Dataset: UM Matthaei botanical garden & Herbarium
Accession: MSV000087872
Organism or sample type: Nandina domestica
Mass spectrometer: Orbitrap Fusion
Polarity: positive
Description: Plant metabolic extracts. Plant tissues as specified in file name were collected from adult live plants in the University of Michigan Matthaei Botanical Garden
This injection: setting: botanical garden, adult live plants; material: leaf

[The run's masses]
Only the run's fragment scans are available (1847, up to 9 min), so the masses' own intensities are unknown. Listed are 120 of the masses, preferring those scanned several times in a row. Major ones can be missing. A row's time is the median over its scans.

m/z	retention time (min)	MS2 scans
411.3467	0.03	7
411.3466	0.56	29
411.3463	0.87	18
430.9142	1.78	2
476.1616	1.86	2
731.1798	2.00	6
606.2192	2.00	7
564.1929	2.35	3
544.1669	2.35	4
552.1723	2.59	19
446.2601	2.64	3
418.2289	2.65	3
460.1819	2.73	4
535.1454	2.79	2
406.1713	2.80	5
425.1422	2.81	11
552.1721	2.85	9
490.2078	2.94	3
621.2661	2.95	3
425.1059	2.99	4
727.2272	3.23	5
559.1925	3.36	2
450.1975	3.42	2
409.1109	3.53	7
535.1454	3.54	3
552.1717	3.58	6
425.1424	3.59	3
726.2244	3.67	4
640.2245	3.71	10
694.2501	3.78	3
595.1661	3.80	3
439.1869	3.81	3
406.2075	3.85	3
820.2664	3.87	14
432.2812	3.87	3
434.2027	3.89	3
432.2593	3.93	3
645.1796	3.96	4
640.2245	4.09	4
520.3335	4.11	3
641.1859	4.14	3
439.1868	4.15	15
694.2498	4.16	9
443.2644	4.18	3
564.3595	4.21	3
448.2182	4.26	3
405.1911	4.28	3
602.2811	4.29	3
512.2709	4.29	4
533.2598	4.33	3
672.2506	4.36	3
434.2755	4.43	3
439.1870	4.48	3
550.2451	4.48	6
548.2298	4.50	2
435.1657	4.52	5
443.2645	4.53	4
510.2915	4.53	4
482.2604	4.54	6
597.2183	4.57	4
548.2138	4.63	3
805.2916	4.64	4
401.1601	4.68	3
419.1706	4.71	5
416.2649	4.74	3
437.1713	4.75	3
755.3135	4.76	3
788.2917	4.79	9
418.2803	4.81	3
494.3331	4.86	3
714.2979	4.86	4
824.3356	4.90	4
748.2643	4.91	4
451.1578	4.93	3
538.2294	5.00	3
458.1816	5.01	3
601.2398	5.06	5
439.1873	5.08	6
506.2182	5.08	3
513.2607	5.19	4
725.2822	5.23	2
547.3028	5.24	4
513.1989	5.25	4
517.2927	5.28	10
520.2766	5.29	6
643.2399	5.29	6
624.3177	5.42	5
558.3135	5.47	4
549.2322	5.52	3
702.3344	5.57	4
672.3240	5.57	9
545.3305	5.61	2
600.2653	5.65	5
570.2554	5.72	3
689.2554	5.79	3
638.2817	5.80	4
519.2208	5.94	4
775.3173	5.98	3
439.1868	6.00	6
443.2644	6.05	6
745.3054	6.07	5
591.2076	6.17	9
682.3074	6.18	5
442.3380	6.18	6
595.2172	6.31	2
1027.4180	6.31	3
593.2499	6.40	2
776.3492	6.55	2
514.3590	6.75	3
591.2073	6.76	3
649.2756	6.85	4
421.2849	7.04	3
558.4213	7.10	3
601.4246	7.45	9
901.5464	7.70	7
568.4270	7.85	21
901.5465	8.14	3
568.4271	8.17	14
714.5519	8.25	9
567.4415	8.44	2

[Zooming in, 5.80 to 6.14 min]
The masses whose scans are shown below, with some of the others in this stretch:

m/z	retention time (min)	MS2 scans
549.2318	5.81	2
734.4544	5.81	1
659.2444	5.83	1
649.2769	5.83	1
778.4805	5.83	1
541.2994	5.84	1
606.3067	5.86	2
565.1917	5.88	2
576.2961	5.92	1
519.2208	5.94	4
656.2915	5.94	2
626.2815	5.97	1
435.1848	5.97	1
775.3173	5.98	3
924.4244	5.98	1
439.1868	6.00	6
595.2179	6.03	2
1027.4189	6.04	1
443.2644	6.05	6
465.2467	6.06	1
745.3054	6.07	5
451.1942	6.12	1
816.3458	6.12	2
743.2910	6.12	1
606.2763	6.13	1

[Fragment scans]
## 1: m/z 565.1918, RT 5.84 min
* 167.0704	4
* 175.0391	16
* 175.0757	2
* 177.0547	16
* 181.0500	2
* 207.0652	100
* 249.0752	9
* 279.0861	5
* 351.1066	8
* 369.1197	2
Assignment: Likely formula C27H32O13 ([M+H]+, ion C27H33O13+).
Peaks: m/z 351.1066 C17H19O8+; m/z 279.0861 C14H15O6+; m/z 249.0752 C13H13O5+; m/z 207.0652 C11H11O4+; m/z 177.0547 C10H9O3+; m/z 175.0391 C10H7O3+; m/z 167.0704 C9H11O3+

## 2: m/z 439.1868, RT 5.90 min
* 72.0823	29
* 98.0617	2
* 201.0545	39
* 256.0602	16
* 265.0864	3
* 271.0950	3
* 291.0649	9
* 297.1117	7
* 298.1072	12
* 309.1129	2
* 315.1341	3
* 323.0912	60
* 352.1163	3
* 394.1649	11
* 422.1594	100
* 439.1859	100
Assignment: Likely formula C24H26N2O6 ([M+H]+, ion C24H27N2O6+).
Peaks: m/z 439.1859 precursor; m/z 422.1594 C24H24NO6+; m/z 394.1649 C23H24NO5+; m/z 323.0912 C19H15O5+; m/z 298.1072 C17H16NO4+; m/z 297.1117 C18H17O4+; m/z 291.0649 C18H11O4+; m/z 256.0602 C14H10NO4+; m/z 201.0545 C12H9O3+

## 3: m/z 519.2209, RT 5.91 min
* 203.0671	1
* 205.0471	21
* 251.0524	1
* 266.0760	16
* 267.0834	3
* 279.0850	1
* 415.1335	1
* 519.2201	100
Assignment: Ion formula probably C25H36NaO10+. This ion alone may not settle the call.
Peaks: m/z 519.2201 precursor; m/z 267.0834 C11H16NaO6+; m/z 266.0760 C11H15NaO6+•; m/z 205.0471 C9H10NaO4+; m/z 203.0671 C10H12NaO3+

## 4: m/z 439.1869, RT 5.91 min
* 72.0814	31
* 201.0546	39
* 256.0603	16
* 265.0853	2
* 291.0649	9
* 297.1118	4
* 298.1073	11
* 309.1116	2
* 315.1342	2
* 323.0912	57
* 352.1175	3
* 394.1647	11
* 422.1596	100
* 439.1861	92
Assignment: Likely formula C24H26N2O6 ([M+H]+, ion C24H27N2O6+).
Peaks: m/z 439.1861 precursor; m/z 422.1596 C24H24NO6+; m/z 394.1647 C23H24NO5+; m/z 323.0912 C19H15O5+; m/z 298.1073 C17H16NO4+; m/z 297.1118 C18H17O4+; m/z 291.0649 C18H11O4+; m/z 256.0603 C14H10NO4+; m/z 201.0546 C12H9O3+; m/z 72.0814 C4H10N+

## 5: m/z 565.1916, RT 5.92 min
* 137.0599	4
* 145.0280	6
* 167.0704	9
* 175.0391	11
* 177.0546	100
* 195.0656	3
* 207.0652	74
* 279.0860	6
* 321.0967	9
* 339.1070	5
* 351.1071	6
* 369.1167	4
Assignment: Likely formula C27H32O13 ([M+H]+, ion C27H33O13+).
Peaks: m/z 351.1071 C17H19O8+; m/z 339.1070 C16H19O8+; m/z 321.0967 C16H17O7+; m/z 279.0860 C14H15O6+; m/z 207.0652 C11H11O4+; m/z 177.0546 C10H9O3+; m/z 175.0391 C10H7O3+; m/z 167.0704 C9H11O3+; m/z 145.0280 C9H5O2+

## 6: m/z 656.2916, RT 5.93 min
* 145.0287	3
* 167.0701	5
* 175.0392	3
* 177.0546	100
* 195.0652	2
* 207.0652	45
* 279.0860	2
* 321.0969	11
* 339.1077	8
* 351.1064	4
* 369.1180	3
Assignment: Likely formula C31H42O14 ([M+NH4]+, ion C31H46NO14+).
Peaks: m/z 351.1064 C17H19O8+; m/z 339.1077 C16H19O8+; m/z 321.0969 C16H17O7+; m/z 207.0652 C11H11O4+; m/z 177.0546 C10H9O3+; m/z 167.0701 C9H11O3+

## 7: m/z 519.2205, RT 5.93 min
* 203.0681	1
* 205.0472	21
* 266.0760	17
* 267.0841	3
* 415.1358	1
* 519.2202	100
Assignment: Ion formula probably C25H36NaO10+. This ion alone may not settle the call.
Peaks: m/z 519.2202 precursor; m/z 415.1358 C20H24NaO8+; m/z 267.0841 C11H16NaO6+; m/z 266.0760 C11H15NaO6+•; m/z 205.0472 C9H10NaO4+; m/z 203.0681 C10H12NaO3+

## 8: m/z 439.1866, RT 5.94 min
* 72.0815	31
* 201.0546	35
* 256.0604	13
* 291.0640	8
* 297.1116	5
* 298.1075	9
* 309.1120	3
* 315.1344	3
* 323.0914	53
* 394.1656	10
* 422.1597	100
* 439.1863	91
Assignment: Likely formula C24H26N2O6 ([M+H]+, ion C24H27N2O6+).
Peaks: m/z 439.1863 precursor; m/z 422.1597 C24H24NO6+; m/z 394.1656 C23H24NO5+; m/z 323.0914 C19H15O5+; m/z 298.1075 C17H16NO4+; m/z 297.1116 C18H17O4+; m/z 291.0640 C18H11O4+; m/z 256.0604 C14H10NO4+; m/z 201.0546 C12H9O3+; m/z 72.0815 C4H10N+

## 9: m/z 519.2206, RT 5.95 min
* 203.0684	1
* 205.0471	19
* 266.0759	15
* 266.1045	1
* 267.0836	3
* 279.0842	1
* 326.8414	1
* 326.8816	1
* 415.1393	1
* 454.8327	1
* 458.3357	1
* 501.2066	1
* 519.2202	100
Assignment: Ion formula probably C25H36NaO10+. This ion alone may not settle the call.
Peaks: m/z 519.2202 precursor; m/z 267.0836 C11H16NaO6+; m/z 266.0759 C11H15NaO6+•; m/z 205.0471 C9H10NaO4+

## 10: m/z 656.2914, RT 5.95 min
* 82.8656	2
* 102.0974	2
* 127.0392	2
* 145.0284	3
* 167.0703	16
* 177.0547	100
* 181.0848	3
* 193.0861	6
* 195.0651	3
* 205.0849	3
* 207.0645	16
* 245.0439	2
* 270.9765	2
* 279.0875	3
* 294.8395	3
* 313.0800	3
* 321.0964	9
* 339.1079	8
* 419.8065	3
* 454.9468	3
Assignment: Likely formula C31H42O14 ([M+NH4]+, ion C31H46NO14+).
Peaks: m/z 339.1079 C16H19O8+; m/z 321.0964 C16H17O7+; m/z 207.0645 C11H11O4+; m/z 193.0861 C11H13O3+; m/z 177.0547 C10H9O3+; m/z 167.0703 C9H11O3+

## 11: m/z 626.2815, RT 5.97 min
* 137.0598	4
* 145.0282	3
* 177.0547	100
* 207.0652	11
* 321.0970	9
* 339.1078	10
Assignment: Ion formula probably C30H44NO13+.
Peaks: m/z 339.1078 C16H19O8+; m/z 321.0970 C16H17O7+; m/z 207.0652 C11H11O4+; m/z 177.0547 C10H9O3+; m/z 137.0598 C8H9O2+

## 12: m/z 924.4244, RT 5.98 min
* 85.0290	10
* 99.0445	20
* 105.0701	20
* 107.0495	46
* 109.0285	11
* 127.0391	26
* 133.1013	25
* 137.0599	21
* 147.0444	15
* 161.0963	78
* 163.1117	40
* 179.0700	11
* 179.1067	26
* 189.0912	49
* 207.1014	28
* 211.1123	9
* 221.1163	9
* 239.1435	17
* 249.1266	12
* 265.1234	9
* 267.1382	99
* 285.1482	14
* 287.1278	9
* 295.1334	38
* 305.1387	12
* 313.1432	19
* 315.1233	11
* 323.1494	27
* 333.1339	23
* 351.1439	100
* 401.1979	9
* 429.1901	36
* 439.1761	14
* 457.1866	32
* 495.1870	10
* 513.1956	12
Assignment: By mass alone: 133.1013 C10H13+, 127.0391 C6H7O3+, 109.0285 C6H5O2+, 107.0495 C7H7O+, 105.0701 C8H9+, 99.0445 C5H7O2+, 85.0290 C4H5O2+.

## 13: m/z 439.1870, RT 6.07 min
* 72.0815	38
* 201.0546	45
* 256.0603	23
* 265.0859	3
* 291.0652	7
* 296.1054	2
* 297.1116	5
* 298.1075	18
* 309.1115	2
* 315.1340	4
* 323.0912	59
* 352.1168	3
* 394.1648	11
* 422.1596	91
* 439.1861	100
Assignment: Likely formula C24H26N2O6 ([M+H]+, ion C24H27N2O6+).
Peaks: m/z 439.1861 precursor; m/z 422.1596 C24H24NO6+; m/z 394.1648 C23H24NO5+; m/z 323.0912 C19H15O5+; m/z 315.1340 C17H19N2O4+; m/z 298.1075 C17H16NO4+; m/z 297.1116 C18H17O4+; m/z 291.0652 C18H11O4+; m/z 256.0603 C14H10NO4+; m/z 201.0546 C12H9O3+; m/z 72.0815 C4H10N+

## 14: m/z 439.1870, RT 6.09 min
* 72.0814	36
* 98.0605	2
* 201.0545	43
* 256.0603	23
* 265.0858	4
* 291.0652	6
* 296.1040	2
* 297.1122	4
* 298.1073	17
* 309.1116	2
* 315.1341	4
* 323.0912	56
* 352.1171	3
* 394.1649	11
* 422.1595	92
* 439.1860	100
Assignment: Likely formula C24H26N2O6 ([M+H]+, ion C24H27N2O6+).
Peaks: m/z 439.1860 precursor; m/z 422.1595 C24H24NO6+; m/z 394.1649 C23H24NO5+; m/z 323.0912 C19H15O5+; m/z 315.1341 C17H19N2O4+; m/z 298.1073 C17H16NO4+; m/z 297.1122 C18H17O4+; m/z 291.0652 C18H11O4+; m/z 256.0603 C14H10NO4+; m/z 201.0545 C12H9O3+; m/z 72.0814 C4H10N+

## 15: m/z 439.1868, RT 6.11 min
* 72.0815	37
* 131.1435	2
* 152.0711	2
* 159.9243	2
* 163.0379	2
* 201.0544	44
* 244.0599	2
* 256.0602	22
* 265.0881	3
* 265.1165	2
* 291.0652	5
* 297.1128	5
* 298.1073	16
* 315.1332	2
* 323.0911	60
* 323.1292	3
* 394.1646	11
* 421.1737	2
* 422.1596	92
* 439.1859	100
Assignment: Ion formula probably C24H27N2O6+.
Peaks: m/z 439.1859 precursor; m/z 422.1596 C24H24NO6+; m/z 394.1646 C23H24NO5+; m/z 323.0911 C19H15O5+; m/z 298.1073 C17H16NO4+; m/z 297.1128 C18H17O4+; m/z 291.0652 C18H11O4+; m/z 256.0602 C14H10NO4+; m/z 201.0544 C12H9O3+; m/z 72.0815 C4H10N+

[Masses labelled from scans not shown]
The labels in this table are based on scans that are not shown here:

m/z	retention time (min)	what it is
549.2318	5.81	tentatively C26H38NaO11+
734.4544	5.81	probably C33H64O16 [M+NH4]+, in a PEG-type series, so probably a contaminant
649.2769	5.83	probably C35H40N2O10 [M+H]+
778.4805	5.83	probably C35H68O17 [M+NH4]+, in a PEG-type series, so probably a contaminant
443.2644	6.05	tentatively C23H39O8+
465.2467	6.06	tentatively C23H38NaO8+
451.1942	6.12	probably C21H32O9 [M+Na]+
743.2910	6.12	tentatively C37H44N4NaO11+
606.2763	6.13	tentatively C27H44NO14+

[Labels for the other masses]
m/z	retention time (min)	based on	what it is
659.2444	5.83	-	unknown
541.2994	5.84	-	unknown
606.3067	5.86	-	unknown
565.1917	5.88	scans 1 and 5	probably C27H32O13 [M+H]+
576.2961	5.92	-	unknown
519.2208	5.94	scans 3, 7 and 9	tentatively C25H36NaO10+
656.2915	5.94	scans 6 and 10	probably C31H42O14 [M+NH4]+
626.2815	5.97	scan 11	tentatively C30H44NO13+
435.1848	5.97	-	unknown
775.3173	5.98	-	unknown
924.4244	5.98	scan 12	unknown
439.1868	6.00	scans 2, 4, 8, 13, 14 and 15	probably C24H26N2O6 [M+H]+
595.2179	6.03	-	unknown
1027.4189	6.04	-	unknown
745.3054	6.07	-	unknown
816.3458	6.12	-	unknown